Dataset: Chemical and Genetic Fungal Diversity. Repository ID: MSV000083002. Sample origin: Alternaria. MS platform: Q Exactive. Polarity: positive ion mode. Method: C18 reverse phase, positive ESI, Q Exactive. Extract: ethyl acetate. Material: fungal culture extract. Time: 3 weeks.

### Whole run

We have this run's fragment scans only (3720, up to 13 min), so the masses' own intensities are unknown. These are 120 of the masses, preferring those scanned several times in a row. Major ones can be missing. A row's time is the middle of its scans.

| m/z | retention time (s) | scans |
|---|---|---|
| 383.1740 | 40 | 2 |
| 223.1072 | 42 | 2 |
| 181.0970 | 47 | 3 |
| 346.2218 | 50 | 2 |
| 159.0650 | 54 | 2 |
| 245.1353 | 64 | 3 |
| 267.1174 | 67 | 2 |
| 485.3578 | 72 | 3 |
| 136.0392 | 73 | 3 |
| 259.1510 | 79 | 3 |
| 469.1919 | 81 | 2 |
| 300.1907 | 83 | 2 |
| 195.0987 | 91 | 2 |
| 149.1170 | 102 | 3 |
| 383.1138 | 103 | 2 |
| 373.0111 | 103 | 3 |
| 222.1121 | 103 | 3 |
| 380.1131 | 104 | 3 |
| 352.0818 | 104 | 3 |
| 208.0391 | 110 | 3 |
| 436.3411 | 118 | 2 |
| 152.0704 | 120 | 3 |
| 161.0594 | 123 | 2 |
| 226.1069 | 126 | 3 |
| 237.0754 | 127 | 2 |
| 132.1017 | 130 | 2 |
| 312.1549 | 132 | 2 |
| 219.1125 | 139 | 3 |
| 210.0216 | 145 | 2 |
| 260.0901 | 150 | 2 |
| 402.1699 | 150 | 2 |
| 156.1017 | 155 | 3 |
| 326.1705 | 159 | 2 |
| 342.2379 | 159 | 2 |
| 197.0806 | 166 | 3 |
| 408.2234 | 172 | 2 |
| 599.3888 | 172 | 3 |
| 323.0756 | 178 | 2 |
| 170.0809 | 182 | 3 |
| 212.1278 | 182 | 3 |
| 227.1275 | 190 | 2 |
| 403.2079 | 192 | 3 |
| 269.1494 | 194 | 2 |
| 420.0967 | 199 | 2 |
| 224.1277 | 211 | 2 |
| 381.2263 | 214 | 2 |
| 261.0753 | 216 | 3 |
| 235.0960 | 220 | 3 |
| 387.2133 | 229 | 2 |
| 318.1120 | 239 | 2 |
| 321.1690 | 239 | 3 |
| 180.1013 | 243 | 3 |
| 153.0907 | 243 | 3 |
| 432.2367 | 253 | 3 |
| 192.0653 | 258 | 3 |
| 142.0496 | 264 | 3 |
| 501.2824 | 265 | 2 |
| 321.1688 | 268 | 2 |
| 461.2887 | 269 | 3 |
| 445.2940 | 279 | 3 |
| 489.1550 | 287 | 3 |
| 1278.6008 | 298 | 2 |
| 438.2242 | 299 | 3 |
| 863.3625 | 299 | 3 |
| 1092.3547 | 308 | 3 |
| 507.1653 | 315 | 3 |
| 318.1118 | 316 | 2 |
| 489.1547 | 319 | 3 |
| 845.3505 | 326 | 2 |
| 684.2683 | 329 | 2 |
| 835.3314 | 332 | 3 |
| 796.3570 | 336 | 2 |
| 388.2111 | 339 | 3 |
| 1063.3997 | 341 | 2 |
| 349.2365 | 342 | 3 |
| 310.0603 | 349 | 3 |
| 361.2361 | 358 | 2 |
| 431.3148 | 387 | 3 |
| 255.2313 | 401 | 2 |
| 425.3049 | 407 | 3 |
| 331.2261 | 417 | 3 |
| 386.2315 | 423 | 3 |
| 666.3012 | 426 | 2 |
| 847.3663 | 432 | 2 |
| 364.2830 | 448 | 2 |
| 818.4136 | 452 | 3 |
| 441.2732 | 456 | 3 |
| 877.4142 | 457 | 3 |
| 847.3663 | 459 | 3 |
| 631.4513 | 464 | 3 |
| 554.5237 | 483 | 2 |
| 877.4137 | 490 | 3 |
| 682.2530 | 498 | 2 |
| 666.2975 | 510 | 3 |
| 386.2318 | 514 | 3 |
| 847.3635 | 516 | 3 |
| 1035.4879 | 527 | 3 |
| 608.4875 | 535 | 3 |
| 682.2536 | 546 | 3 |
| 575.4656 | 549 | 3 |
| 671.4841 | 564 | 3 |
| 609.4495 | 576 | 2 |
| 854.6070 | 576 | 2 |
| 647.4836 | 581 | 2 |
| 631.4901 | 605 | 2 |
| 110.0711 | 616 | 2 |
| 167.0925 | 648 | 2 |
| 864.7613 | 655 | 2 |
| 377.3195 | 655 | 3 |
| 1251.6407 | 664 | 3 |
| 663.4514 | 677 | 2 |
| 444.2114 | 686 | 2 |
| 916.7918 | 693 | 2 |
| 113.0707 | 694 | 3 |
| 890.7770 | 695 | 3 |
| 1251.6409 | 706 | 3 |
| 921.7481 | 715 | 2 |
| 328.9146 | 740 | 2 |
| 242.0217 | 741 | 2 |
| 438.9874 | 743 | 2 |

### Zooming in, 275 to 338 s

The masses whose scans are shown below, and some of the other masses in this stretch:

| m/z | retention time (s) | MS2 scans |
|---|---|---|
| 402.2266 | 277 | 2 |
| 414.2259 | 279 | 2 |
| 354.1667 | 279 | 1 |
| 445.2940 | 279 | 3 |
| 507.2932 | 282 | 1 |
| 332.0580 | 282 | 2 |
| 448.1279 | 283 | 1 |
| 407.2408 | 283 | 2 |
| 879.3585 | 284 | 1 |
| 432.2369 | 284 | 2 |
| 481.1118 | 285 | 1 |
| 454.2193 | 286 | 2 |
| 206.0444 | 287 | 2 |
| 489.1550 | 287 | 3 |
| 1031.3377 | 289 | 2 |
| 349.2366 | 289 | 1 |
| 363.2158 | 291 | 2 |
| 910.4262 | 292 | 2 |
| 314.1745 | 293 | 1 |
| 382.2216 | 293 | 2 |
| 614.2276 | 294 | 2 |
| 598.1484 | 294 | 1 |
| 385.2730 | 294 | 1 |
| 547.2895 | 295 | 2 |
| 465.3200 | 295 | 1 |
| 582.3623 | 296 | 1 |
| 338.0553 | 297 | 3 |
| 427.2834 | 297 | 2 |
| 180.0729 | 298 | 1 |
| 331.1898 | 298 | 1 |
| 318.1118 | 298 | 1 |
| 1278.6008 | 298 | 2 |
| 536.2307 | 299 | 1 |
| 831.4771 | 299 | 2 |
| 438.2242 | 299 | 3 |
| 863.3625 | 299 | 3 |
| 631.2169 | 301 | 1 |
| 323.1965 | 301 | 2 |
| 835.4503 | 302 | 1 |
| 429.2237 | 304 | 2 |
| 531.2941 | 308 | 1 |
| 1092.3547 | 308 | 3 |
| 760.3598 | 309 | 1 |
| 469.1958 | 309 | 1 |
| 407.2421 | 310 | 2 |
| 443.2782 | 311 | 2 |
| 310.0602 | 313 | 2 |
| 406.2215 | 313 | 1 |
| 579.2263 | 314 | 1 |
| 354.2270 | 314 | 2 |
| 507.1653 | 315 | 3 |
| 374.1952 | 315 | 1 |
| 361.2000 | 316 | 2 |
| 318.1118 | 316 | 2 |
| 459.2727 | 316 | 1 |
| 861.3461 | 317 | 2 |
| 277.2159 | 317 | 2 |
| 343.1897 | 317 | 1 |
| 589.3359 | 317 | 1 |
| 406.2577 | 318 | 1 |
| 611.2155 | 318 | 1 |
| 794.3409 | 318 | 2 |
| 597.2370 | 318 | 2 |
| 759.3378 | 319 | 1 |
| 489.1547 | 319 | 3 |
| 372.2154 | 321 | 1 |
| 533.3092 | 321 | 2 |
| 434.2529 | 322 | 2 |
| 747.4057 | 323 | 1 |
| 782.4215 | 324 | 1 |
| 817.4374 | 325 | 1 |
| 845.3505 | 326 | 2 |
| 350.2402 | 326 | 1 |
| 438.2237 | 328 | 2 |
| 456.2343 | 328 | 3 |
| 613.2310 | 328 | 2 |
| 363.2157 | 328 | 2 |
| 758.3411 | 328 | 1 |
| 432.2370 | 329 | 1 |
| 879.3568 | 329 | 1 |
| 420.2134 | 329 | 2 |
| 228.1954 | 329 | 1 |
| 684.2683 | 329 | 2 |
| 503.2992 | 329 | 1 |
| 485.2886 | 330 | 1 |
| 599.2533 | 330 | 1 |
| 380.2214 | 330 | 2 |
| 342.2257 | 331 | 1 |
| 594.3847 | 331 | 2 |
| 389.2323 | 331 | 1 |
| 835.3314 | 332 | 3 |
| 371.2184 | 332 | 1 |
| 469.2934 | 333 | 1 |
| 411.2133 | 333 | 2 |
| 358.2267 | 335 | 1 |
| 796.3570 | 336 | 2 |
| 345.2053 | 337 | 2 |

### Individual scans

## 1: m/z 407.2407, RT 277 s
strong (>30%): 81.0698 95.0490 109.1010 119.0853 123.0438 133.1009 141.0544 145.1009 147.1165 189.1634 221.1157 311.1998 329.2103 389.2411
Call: Likely formula C23H34O6 ([M+H]+, ion C23H35O6+). Class: Prenol lipids.
Peaks: m/z 81.0698 C6H9+; m/z 95.0490 C6H7O+; m/z 109.1010 C8H13+; m/z 119.0853 C9H11+; m/z 123.0438 C7H7O2+; m/z 133.1009 C10H13+; m/z 141.0544 C7H9O3+; m/z 145.1009 C11H13+; m/z 147.1165 C11H15+; m/z 189.1634 C14H21+; m/z 311.1998 C21H27O2+; m/z 329.2103 C21H29O3+ (loss of C2H6O3)

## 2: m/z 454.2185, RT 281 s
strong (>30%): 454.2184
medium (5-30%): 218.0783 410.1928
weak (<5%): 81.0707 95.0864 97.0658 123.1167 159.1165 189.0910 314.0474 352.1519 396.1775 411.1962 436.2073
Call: Likely formula C24H33NO6 ([M+Na]+, ion C24H33NNaO6+).
Peaks: m/z 81.0707 C6H9+; m/z 123.1167 C9H15+; m/z 159.1165 C12H15+; m/z 189.0910 C12H13O2+; m/z 218.0783 C10H13NNaO3+; m/z 352.1519 C19H23NNaO4+ (loss of C5H10O2); m/z 396.1775 C21H27NNaO5+ (loss of C3H6O); m/z 410.1928 C22H29NNaO5+ (loss of C2H4O); m/z 436.2073 C24H31NNaO5+ (loss of H2O); m/z 454.2184 C24H33NNaO6+ precursor

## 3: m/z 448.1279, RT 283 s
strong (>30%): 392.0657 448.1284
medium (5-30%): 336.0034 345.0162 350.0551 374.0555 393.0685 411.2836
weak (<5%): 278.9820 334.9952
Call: Reads as metal adduct ion.

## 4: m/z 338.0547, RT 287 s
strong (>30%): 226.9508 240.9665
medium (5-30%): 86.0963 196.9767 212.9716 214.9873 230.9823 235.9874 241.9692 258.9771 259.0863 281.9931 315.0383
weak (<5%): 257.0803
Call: Reads as inorganic or metal-containing ion.

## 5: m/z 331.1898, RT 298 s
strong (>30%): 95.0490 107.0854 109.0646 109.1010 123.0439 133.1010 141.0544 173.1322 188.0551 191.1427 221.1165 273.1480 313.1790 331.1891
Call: The ion is C20H27O4+.
Peaks: m/z 95.0490 C6H7O+; m/z 107.0854 C8H11+; m/z 109.0646 C7H9O+; m/z 109.1010 C8H13+; m/z 123.0439 C7H7O2+; m/z 133.1010 C10H13+ (loss of C10H14O4); m/z 141.0544 C7H9O3+ (loss of C13H18O); m/z 173.1322 C13H17+ (loss of C7H10O4); m/z 191.1427 C13H19O+ (loss of C7H8O3); m/z 221.1165 C13H17O3+ (loss of C7H10O); m/z 273.1480 C17H21O3+ (loss of C3H6O); m/z 313.1790 C20H25O3+ (loss of H2O); m/z 331.1891 C20H27O4+ precursor

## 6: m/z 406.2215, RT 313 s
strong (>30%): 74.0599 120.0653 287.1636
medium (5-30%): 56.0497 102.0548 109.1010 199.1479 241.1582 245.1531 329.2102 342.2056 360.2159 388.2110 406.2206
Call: Likely formula C22H31NO6 ([M+H]+, ion C22H32NO6+). Class: Carboxylic acids and derivatives.
Peaks: m/z 56.0497 C3H6N+; m/z 74.0599 C3H8NO+; m/z 102.0548 C4H8NO2+; m/z 109.1010 C8H13+; m/z 120.0653 C4H10NO3+; m/z 199.1479 C15H19+; m/z 241.1582 C17H21O+ (loss of C5H11NO5); m/z 245.1531 C16H21O2+ (loss of C6H11NO4); m/z 287.1636 C18H23O3+ (loss of C4H9NO3); m/z 329.2102 C21H29O3+ (loss of CH3NO3); m/z 342.2056 C21H28NO3+ (loss of CH2O2 + H2O); m/z 360.2159 C21H30NO4+ (loss of CH2O2); m/z 388.2110 C22H30NO5+ (loss of H2O); m/z 406.2206 C22H32NO6+ precursor

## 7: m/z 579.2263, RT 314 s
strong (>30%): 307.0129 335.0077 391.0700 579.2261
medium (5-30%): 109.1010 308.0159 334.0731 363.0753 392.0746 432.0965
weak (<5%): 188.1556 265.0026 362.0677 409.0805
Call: Precursor ion composition C28H29F2N8O4+; no structure assigned.
Peaks: m/z 109.1010 C8H13+; m/z 409.0805 C17H10FN8O4+ (loss of C11H19F); m/z 432.0965 C21H13FN6O4+•; m/z 579.2261 C28H29F2N8O4+ precursor

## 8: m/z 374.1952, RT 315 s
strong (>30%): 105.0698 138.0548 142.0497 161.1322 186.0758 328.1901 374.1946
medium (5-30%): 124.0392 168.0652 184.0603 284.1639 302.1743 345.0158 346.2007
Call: The ion is C21H28NO5+.
Peaks: m/z 105.0698 C8H9+; m/z 124.0392 C6H6NO2+; m/z 138.0548 C7H8NO2+; m/z 142.0497 C6H8NO3+; m/z 161.1322 C12H17+; m/z 168.0652 C8H10NO3+; m/z 184.0603 C8H10NO4+ (loss of C13H18O); m/z 186.0758 C8H12NO4+ (loss of C13H16O); m/z 284.1639 C18H22NO2+ (loss of C3H6O3); m/z 302.1743 C18H24NO3+ (loss of C3H4O2); m/z 328.1901 C20H26NO3+ (loss of CH2O2); m/z 346.2007 C20H28NO4+ (loss of CO); m/z 374.1946 C21H28NO5+ precursor

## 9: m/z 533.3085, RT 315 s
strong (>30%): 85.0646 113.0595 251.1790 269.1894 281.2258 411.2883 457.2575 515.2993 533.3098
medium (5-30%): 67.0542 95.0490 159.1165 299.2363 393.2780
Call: Likely formula C30H44O8 ([M+H]+, ion C30H45O8+).
Peaks: m/z 67.0542 C5H7+; m/z 85.0646 C5H9O+; m/z 95.0490 C6H7O+; m/z 113.0595 C6H9O2+; m/z 159.1165 C12H15+; m/z 251.1790 C19H23+; m/z 269.1894 C19H25O+; m/z 281.2258 C21H29+; m/z 299.2363 C21H31O+; m/z 393.2780 C27H37O2+ (loss of C3H8O6); m/z 411.2883 C27H39O3+ (loss of C3H6O5); m/z 457.2575 C27H37O6+ (loss of C3H8O2); m/z 515.2993 C30H43O7+ (loss of H2O); m/z 533.3098 C30H45O8+ precursor

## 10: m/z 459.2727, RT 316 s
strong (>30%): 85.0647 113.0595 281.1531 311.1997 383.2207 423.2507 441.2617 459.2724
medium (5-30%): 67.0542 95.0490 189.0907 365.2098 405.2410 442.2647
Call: The ion is C27H39O6+.
Peaks: m/z 67.0542 C5H7+; m/z 85.0647 C5H9O+; m/z 95.0490 C6H7O+; m/z 113.0595 C6H9O2+; m/z 189.0907 C12H13O2+; m/z 281.1531 C19H21O2+ (loss of C8H18O4); m/z 311.1997 C21H27O2+ (loss of C6H12O4); m/z 365.2098 C24H29O3+; m/z 383.2207 C24H31O4+ (loss of C3H8O2); m/z 405.2410 C27H33O3+ (loss of 3 H2O); m/z 423.2507 C27H35O4+ (loss of 2 H2O); m/z 441.2617 C27H37O5+ (loss of H2O); m/z 459.2724 C27H39O6+ precursor

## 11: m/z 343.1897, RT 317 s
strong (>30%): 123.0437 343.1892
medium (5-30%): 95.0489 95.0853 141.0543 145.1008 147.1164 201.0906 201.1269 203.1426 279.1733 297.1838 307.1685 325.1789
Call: The ion is C21H27O4+. Class: Prenol lipids.
Peaks: m/z 95.0489 C6H7O+; m/z 95.0853 C7H11+; m/z 123.0437 C7H7O2+; m/z 141.0543 C7H9O3+; m/z 145.1008 C11H13+ (loss of C10H14O4); m/z 147.1164 C11H15+ (loss of C10H12O4); m/z 201.0906 C13H13O2+ (loss of C8H14O2); m/z 201.1269 C14H17O+ (loss of C7H10O3); m/z 203.1426 C14H19O+ (loss of C7H8O3); m/z 279.1733 C20H23O+ (loss of CH2O2 + H2O); m/z 297.1838 C20H25O2+ (loss of CH2O2); m/z 307.1685 C21H23O2+ (loss of 2 H2O); m/z 325.1789 C21H25O3+ (loss of H2O); m/z 343.1892 C21H27O4+ precursor

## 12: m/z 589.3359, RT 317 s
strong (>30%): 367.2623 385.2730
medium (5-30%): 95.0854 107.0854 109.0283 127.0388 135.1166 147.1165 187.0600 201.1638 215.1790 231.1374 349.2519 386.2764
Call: Likely formula C33H48O9 ([M+H]+, ion C33H49O9+).
Peaks: m/z 95.0854 C7H11+; m/z 107.0854 C8H11+; m/z 109.0283 C6H5O2+; m/z 127.0388 C6H7O3+; m/z 135.1166 C10H15+; m/z 147.1165 C11H15+; m/z 187.0600 C8H11O5+; m/z 201.1638 C15H21+; m/z 215.1790 C16H23+; m/z 231.1374 C15H19O2+; m/z 349.2519 C25H33O+; m/z 367.2623 C25H35O2+; m/z 385.2730 C25H37O3+

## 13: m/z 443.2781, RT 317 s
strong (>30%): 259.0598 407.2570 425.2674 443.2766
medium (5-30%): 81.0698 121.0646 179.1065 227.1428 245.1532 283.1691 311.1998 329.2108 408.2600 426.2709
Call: The ion is C27H39O5+.
Peaks: m/z 81.0698 C6H9+; m/z 121.0646 C8H9O+; m/z 179.1065 C11H15O2+; m/z 227.1428 C16H19O+; m/z 245.1532 C16H21O2+ (loss of C11H18O3); m/z 259.0598 C14H11O5+ (loss of C13H28); m/z 283.1691 C19H23O2+ (loss of C8H16O3); m/z 311.1998 C21H27O2+ (loss of C6H12O3); m/z 329.2108 C21H29O3+ (loss of C6H10O2); m/z 407.2570 C27H35O3+ (loss of 2 H2O); m/z 425.2674 C27H37O4+ (loss of H2O); m/z 443.2766 C27H39O5+ precursor

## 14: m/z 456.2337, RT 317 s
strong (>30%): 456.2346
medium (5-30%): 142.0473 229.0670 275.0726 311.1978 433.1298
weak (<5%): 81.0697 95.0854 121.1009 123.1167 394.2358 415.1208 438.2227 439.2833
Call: Likely formula C24H35NO6 ([M+Na]+, ion C24H35NNaO6+).
Peaks: m/z 81.0697 C6H9+; m/z 95.0854 C7H11+; m/z 121.1009 C9H13+; m/z 123.1167 C9H15+; m/z 142.0473 C4H9NNaO3+; m/z 229.0670 C8H14NaO6+; m/z 311.1978 C19H28NaO2+ (loss of C5H7NO4); m/z 394.2358 C23H33NNaO3+ (loss of CH2O3); m/z 456.2346 C24H35NNaO6+ precursor

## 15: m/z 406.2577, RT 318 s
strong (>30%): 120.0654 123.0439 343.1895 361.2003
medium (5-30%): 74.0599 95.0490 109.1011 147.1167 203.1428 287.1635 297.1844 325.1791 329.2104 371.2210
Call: The ion is C23H36NO5+. Class: Prenol lipids.
Peaks: m/z 95.0490 C6H7O+; m/z 109.1011 C8H13+; m/z 123.0439 C7H7O2+; m/z 147.1167 C11H15+; m/z 203.1428 C14H19O+; m/z 287.1635 C18H23O3+ (loss of C5H13NO2); m/z 297.1844 C20H25O2+; m/z 325.1791 C21H25O3+; m/z 329.2104 C21H29O3+ (loss of C2H7NO2); m/z 343.1895 C21H27O4+; m/z 361.2003 C21H29O5+ (loss of C2H7N); m/z 371.2210 C23H31O4+ (loss of H2O + NH3)

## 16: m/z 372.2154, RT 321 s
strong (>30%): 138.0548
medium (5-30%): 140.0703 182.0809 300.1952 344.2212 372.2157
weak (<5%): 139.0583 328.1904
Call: The ion is C22H30NO4+.
Peaks: m/z 138.0548 C7H8NO2+; m/z 140.0703 C7H10NO2+; m/z 182.0809 C9H12NO3+ (loss of C13H18O); m/z 300.1952 C19H26NO2+ (loss of C3H4O2); m/z 328.1904 C20H26NO3+ (loss of C2H4O); m/z 344.2212 C21H30NO3+ (loss of CO); m/z 372.2157 C22H30NO4+ precursor

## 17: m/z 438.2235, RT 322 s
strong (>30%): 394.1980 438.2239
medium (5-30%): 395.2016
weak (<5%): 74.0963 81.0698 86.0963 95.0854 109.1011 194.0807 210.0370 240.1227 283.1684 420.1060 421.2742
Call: Likely formula C24H33NO5 ([M+Na]+, ion C24H33NNaO5+).
Peaks: m/z 74.0963 C4H12N+; m/z 210.0370 C7H9NNaO5+; m/z 394.1980 C22H29NNaO4+ (loss of C2H4O); m/z 438.2239 C24H33NNaO5+ precursor

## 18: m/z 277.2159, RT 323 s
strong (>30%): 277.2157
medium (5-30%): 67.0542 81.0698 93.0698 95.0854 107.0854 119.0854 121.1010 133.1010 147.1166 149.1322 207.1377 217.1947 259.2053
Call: The ion is best explained as C18H29O2+.
Peaks: m/z 67.0542 C5H7+; m/z 81.0698 C6H9+ (loss of C12H20O2); m/z 93.0698 C7H9+ (loss of C11H20O2); m/z 95.0854 C7H11+ (loss of C11H18O2); m/z 107.0854 C8H11+ (loss of C10H18O2); m/z 119.0854 C9H11+ (loss of C9H18O2); m/z 121.1010 C9H13+ (loss of C9H16O2); m/z 133.1010 C10H13+ (loss of C8H16O2); m/z 147.1166 C11H15+ (loss of C7H14O2); m/z 149.1322 C11H17+ (loss of C7H12O2); m/z 207.1377 C13H19O2+ (loss of C5H10); m/z 217.1947 C16H25+ (loss of C2H4O2); m/z 259.2053 C18H27O+ (loss of H2O); m/z 277.2157 C18H29O2+ precursor

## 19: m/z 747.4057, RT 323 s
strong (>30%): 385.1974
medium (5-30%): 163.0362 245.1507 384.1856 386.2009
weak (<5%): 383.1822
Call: The ion is C42H60NaO10+. Class: Naphthopyrans.
Peaks: m/z 163.0362 C7H8NaO3+; m/z 245.1507 C14H22NaO2+; m/z 383.1822 C21H28NaO5+; m/z 385.1974 C21H30NaO5+

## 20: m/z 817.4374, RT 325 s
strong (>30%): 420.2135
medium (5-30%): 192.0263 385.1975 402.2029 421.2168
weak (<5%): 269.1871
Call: The ion is C48H62N2NaO8+. This ion alone may not settle the call.
Peaks: m/z 192.0263 C7H7NNaO4+; m/z 402.2029 C24H29NNaO3+; m/z 420.2135 C24H31NNaO4+

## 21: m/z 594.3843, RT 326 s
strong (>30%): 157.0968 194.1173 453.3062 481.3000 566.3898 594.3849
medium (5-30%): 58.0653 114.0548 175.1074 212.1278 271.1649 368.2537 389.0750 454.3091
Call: Likely formula C30H51N5O7 ([M+H]+, ion C30H52N5O7+). Class: Peptidomimetics.
Candidates for C30H51N5O7 [M+H]+, with the chance of each: Destruxin B, CCC(C)C1N=C(O)C2CCCN2C(=O)C(CC(C)C)OC(=O)CCN=C(O)C(C)N(C)C(=O)C(C(C)C)N(C)C1=O: 0.11; Bursaphelocide-B, CCC(C)C1N=C(O)C2CCCN2C(=O)C(C(C)CC)OC(=O)CCN=C(O)C(C)N(C)C(=O)C(C(C)C)N(C)C1=O: 0.04; other: 0.85
Peaks: m/z 58.0653 C3H8N+; m/z 114.0548 C5H8NO2+; m/z 157.0968 C7H13N2O2+; m/z 175.1074 C7H15N2O3+; m/z 194.1173 C11H16NO2+; m/z 212.1278 C11H18NO3+; m/z 271.1649 C13H23N2O4+; m/z 368.2537 C19H34N3O4+; m/z 453.3062 C23H41N4O5+ (loss of C7H11NO2); m/z 481.3000 C24H41N4O6+ (loss of C6H11NO); m/z 566.3898 C29H52N5O6+ (loss of CO); m/z 594.3849 C30H52N5O7+ precursor

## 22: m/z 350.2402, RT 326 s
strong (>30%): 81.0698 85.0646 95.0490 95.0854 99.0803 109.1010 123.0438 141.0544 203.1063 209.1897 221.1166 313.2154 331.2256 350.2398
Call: Fragments with one fitting formula: 141.0544 C7H9O3+, 123.0438 C7H7O2+, 109.1010 C8H13+, 99.0803 C6H11O+, 95.0854 C7H11+, 95.0490 C6H7O+, 85.0646 C5H9O+, 81.0698 C6H9+. No confident formula. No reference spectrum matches.

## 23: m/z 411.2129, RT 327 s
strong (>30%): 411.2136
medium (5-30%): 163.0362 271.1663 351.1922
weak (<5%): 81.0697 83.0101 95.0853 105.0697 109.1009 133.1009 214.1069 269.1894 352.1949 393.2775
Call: Likely formula C23H32O5 ([M+Na]+, ion C23H32NaO5+).
Peaks: m/z 81.0697 C6H9+; m/z 83.0101 C2H4NaO2+; m/z 95.0853 C7H11+; m/z 105.0697 C8H9+; m/z 109.1009 C8H13+; m/z 133.1009 C10H13+; m/z 163.0362 C7H8NaO3+; m/z 269.1894 C19H25O+ (loss of C4H7NaO4); m/z 271.1663 C16H24NaO2+ (loss of C7H8O3); m/z 351.1922 C21H28NaO3+ (loss of C2H4O2); m/z 411.2136 C23H32NaO5+ precursor

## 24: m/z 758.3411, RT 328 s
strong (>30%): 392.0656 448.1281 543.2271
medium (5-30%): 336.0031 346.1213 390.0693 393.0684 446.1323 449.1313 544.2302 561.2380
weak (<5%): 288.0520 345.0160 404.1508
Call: No confident formula. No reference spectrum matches.

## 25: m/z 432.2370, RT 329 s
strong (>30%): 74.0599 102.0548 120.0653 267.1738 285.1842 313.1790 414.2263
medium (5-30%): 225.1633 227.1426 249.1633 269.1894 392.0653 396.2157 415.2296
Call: Likely formula C24H33NO6 ([M+H]+, ion C24H34NO6+).
Peaks: m/z 74.0599 C3H8NO+; m/z 102.0548 C4H8NO2+; m/z 120.0653 C4H10NO3+; m/z 225.1633 C17H21+; m/z 227.1426 C16H19O+; m/z 249.1633 C19H21+ (loss of C5H13NO6); m/z 267.1738 C19H23O+ (loss of C5H11NO5); m/z 269.1894 C19H25O+ (loss of C5H9NO5); m/z 285.1842 C19H25O2+ (loss of C5H9NO4); m/z 313.1790 C20H25O3+ (loss of C4H9NO3); m/z 396.2157 C24H30NO4+ (loss of 2 H2O); m/z 414.2263 C24H32NO5+ (loss of H2O)

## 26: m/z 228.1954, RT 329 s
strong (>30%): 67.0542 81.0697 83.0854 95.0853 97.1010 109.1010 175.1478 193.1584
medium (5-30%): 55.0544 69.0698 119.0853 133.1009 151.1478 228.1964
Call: The ion is C13H26NO2+. Class: Fatty Acyls.
Peaks: m/z 55.0544 C4H7+ (loss of C9H19NO2); m/z 67.0542 C5H7+ (loss of C8H19NO2); m/z 69.0698 C5H9+ (loss of C8H17NO2); m/z 81.0697 C6H9+ (loss of C7H17NO2); m/z 83.0854 C6H11+ (loss of C7H15NO2); m/z 95.0853 C7H11+ (loss of C6H15NO2); m/z 97.1010 C7H13+ (loss of C6H13NO2); m/z 109.1010 C8H13+ (loss of C5H13NO2); m/z 119.0853 C9H11+; m/z 133.1009 C10H13+; m/z 151.1478 C11H19+ (loss of C2H7NO2); m/z 175.1478 C13H19+ (loss of 2 H2O + NH3); m/z 193.1584 C13H21O+ (loss of H2O + NH3); m/z 228.1964 C13H26NO2+ precursor

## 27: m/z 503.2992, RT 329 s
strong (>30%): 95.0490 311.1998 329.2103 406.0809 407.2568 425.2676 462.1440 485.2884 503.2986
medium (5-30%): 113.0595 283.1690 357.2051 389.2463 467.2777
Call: The ion is C29H43O7+.
Peaks: m/z 95.0490 C6H7O+; m/z 113.0595 C6H9O2+; m/z 283.1690 C19H23O2+; m/z 311.1998 C21H27O2+ (loss of C8H16O5); m/z 329.2103 C21H29O3+ (loss of C8H14O4); m/z 357.2051 C22H29O4+ (loss of C7H14O3); m/z 389.2463 C27H33O2+; m/z 407.2568 C27H35O3+; m/z 425.2676 C27H37O4+ (loss of C2H6O3); m/z 467.2777 C29H39O5+ (loss of 2 H2O); m/z 485.2884 C29H41O6+ (loss of H2O); m/z 503.2986 C29H43O7+ precursor

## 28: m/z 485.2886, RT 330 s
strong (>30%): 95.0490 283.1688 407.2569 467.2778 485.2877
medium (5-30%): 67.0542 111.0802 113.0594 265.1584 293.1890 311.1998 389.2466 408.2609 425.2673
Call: Best ion formula, uncertain: C27H42NaO6+. A better scan would help confirm this.
Peaks: m/z 67.0542 C5H7+; m/z 95.0490 C6H7O+; m/z 111.0802 C7H11O+; m/z 113.0594 C6H9O2+; m/z 265.1584 C19H21O+; m/z 283.1688 C19H23O2+; m/z 311.1998 C21H27O2+; m/z 389.2466 C27H33O2+; m/z 407.2569 C27H35O3+; m/z 425.2673 C27H37O4+; m/z 485.2877 C27H42NaO6+ precursor

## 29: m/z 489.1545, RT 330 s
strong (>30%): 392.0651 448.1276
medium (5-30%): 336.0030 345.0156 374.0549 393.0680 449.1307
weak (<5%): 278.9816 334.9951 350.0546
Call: No confident formula. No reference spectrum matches.

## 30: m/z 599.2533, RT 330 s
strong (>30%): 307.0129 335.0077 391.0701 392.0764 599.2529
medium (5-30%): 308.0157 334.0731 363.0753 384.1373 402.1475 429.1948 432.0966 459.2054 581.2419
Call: Formula only (level 4): ion C28H33F2N8O5+; adduct uncertain.
Peaks: m/z 391.0701 C14H9F2N8O4+; m/z 432.0966 C18H14F2N6O5+•; m/z 581.2419 C28H31F2N8O4+ (loss of H2O); m/z 599.2529 C28H33F2N8O5+ precursor

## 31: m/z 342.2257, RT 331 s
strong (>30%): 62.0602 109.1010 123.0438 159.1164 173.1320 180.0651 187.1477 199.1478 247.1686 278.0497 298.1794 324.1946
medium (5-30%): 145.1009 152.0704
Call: Best ion formula, uncertain: C18H32NO5+.
Peaks: m/z 109.1010 C8H13+; m/z 123.0438 C7H7O2+; m/z 145.1009 C11H13+; m/z 152.0704 C8H10NO2+ (loss of C10H22O3); m/z 159.1164 C12H15+; m/z 173.1320 C13H17+; m/z 180.0651 C9H10NO3+; m/z 187.1477 C14H19+; m/z 199.1478 C15H19+; m/z 247.1686 C16H23O2+

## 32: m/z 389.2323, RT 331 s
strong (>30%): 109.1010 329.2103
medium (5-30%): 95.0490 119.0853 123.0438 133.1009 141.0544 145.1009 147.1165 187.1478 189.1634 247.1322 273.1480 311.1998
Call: Elutes with scan 23, and together they fit one molecule, C23H32O5, as [M+Na]+ there and [M+H]+ here. That would make the ion C23H33O5+.
Candidates for C23H32O5 [M+H]+, with the chance of each: Tricycloalternarene b, CC(=O)OCC(C)=CCCC(C)C1=CCC2(C)OC3=C(CC12)C(=O)C(O)CC3: 0.11; CC(=O)OC(C)(C)C=CCC(C)C1=CCC2(C)OC3=C(CC12)C(=O)C(O)CC3 (in silico): 0.04; CC(=O)OCC(C)=CCCC(C)C1=CCC2(C)OC3=C(CC12)C(=O)CCC3O (in silico): 0.04; other: 0.81
Peaks: m/z 95.0490 C6H7O+; m/z 109.1010 C8H13+; m/z 119.0853 C9H11+; m/z 123.0438 C7H7O2+; m/z 133.1009 C10H13+; m/z 141.0544 C7H9O3+; m/z 145.1009 C11H13+; m/z 147.1165 C11H15+; m/z 187.1478 C14H19+; m/z 189.1634 C14H21+; m/z 247.1322 C15H19O3+ (loss of C8H14O2); m/z 273.1480 C17H21O3+ (loss of C6H12O2); m/z 311.1998 C21H27O2+ (loss of C2H6O3); m/z 329.2103 C21H29O3+ (loss of C2H4O2)

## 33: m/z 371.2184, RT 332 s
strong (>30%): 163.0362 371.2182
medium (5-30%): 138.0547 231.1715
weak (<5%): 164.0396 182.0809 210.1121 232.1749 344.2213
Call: Likely formula C21H32O4 ([M+Na]+, ion C21H32NaO4+). A better scan would help confirm this.
Peaks: m/z 163.0362 C7H8NaO3+; m/z 231.1715 C14H24NaO+ (loss of C7H8O3); m/z 371.2182 C21H32NaO4+ precursor

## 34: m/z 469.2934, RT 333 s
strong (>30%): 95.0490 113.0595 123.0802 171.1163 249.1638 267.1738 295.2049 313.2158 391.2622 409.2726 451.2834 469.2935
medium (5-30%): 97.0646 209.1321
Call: The ion is C29H41O5+. Class: Steroids and steroid derivatives.
Peaks: m/z 95.0490 C6H7O+; m/z 97.0646 C6H9O+; m/z 113.0595 C6H9O2+; m/z 123.0802 C8H11O+; m/z 171.1163 C13H15+; m/z 209.1321 C16H17+; m/z 249.1638 C19H21+; m/z 267.1738 C19H23O+; m/z 295.2049 C21H27O+ (loss of C8H14O4); m/z 313.2158 C21H29O2+ (loss of C8H12O3); m/z 391.2622 C27H35O2+ (loss of C2H6O3); m/z 409.2726 C27H37O3+ (loss of C2H4O2); m/z 451.2834 C29H39O4+ (loss of H2O); m/z 469.2935 C29H41O5+ precursor

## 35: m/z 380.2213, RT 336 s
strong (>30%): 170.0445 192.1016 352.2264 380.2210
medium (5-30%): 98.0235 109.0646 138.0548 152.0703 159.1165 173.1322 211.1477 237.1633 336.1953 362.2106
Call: The ion is C24H30NO3+.
Peaks: m/z 98.0235 C4H4NO2+; m/z 109.0646 C7H9O+; m/z 138.0548 C7H8NO2+; m/z 152.0703 C8H10NO2+; m/z 159.1165 C12H15+; m/z 173.1322 C13H17+; m/z 192.1016 C11H14NO2+ (loss of C13H16O); m/z 211.1477 C16H19+ (loss of C8H11NO3); m/z 237.1633 C18H21+ (loss of C6H9NO3); m/z 336.1953 C22H26NO2+ (loss of C2H4O); m/z 352.2264 C23H30NO2+ (loss of CO); m/z 362.2106 C24H28NO2+ (loss of H2O); m/z 380.2210 C24H30NO3+ precursor

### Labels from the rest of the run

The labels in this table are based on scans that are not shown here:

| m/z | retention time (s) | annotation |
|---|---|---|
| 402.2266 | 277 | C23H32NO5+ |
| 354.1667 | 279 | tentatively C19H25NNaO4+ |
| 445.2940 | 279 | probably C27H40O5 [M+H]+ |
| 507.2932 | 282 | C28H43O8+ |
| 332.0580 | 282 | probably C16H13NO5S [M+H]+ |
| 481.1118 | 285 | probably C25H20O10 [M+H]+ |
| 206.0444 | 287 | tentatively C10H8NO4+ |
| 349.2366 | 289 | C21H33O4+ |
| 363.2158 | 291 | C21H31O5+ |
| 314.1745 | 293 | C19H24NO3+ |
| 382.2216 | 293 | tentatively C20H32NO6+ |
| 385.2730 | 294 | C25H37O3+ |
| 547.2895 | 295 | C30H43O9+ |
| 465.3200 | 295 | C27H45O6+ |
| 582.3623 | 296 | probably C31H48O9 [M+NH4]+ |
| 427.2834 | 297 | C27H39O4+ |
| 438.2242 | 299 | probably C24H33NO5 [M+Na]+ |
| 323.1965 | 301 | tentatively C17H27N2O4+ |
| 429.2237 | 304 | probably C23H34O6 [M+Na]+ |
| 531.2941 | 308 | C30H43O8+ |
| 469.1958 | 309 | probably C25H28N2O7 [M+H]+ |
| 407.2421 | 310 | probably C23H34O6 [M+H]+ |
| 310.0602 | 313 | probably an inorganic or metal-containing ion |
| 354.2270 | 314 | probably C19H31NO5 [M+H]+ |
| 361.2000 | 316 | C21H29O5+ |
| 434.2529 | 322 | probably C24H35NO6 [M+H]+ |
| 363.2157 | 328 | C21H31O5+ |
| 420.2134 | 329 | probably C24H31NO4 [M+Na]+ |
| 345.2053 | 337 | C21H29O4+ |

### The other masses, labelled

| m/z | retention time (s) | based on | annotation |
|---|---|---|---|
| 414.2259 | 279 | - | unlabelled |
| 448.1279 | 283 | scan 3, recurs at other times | probably a metal adduct ion (perhaps background, or a peak's tail) |
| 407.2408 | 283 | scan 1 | probably C23H34O6 [M+H]+ |
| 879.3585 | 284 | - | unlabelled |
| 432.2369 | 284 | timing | probably [M+H]+ of the molecule that gives 454.2193 (C24H33NO6) |
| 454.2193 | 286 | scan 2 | probably C24H33NO6 [M+Na]+ |
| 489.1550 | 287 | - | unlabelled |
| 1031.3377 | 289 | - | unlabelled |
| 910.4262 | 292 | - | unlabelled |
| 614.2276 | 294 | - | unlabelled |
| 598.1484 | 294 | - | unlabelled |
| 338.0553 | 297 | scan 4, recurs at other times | probably an inorganic or metal-containing ion (perhaps background, or a peak's tail) |
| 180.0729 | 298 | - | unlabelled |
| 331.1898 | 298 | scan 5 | C20H27O4+ |
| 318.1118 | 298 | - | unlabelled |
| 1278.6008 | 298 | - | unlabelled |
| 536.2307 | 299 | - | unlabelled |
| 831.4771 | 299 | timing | probably [2M+H]+ of the molecule that gives 438.2242 (C24H33NO5) |
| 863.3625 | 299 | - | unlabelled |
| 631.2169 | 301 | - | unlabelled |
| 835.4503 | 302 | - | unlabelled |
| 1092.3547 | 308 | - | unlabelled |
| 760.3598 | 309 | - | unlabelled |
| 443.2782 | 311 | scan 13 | C27H39O5+ |
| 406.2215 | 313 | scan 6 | probably C22H31NO6 [M+H]+ |
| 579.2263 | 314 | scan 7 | C28H29F2N8O4+ |
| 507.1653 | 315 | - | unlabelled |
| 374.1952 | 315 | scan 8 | C21H28NO5+ |
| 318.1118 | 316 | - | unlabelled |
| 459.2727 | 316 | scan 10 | C27H39O6+ |
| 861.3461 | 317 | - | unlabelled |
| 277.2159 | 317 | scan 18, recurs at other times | C18H29O2+ (perhaps background, or a peak's tail) |
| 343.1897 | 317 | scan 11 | C21H27O4+ |
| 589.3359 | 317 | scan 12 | probably C33H48O9 [M+H]+ |
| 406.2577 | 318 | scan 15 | C23H36NO5+ |
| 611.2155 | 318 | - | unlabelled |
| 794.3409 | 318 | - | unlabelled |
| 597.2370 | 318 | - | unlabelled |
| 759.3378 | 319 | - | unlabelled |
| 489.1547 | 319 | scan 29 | unlabelled |
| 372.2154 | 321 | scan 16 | C22H30NO4+ |
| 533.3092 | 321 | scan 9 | probably C30H44O8 [M+H]+ |
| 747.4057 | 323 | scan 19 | C42H60NaO10+ |
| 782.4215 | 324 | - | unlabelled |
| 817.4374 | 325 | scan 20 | probably C48H62N2NaO8+ |
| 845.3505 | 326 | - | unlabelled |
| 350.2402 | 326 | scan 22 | unlabelled |
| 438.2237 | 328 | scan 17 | probably C24H33NO5 [M+Na]+ |
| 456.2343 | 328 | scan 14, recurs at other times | probably C24H35NO6 [M+Na]+ (perhaps background, or a peak's tail) |
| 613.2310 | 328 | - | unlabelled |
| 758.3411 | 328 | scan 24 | unlabelled |
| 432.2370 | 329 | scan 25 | probably C24H33NO6 [M+H]+ |
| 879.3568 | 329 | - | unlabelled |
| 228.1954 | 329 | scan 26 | C13H26NO2+ |
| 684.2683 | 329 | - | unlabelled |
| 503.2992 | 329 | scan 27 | C29H43O7+ |
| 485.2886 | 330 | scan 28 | tentatively C27H42NaO6+ |
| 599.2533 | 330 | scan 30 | C28H33F2N8O5+ |
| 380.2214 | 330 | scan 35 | C24H30NO3+ |
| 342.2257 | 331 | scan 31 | tentatively C18H32NO5+ |
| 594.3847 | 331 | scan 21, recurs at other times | probably C30H51N5O7 [M+H]+ (perhaps background, or a peak's tail) |
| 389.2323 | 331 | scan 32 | probably C23H32O5 [M+H]+ |
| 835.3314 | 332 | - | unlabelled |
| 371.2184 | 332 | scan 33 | probably C21H32O4 [M+Na]+ |
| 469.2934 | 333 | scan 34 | C29H41O5+ |
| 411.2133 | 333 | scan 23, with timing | probably [M+Na]+ of the molecule that gives 389.2323 (C23H32O5) |
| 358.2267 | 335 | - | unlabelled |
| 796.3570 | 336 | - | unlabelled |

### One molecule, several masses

- At 286 s, 2 masses probably come from one molecule, C24H33NO6: 454.2193 [M+Na]+ and 432.2369 [M+H]+.
- At 299 s, 2 masses probably come from one molecule, C24H33NO5: 438.2242 [M+Na]+ and 831.4771 [2M+H]+.
- At 331 s, 2 masses probably come from one molecule, C23H32O5: 389.2323 [M+H]+ and 411.2133 [M+Na]+.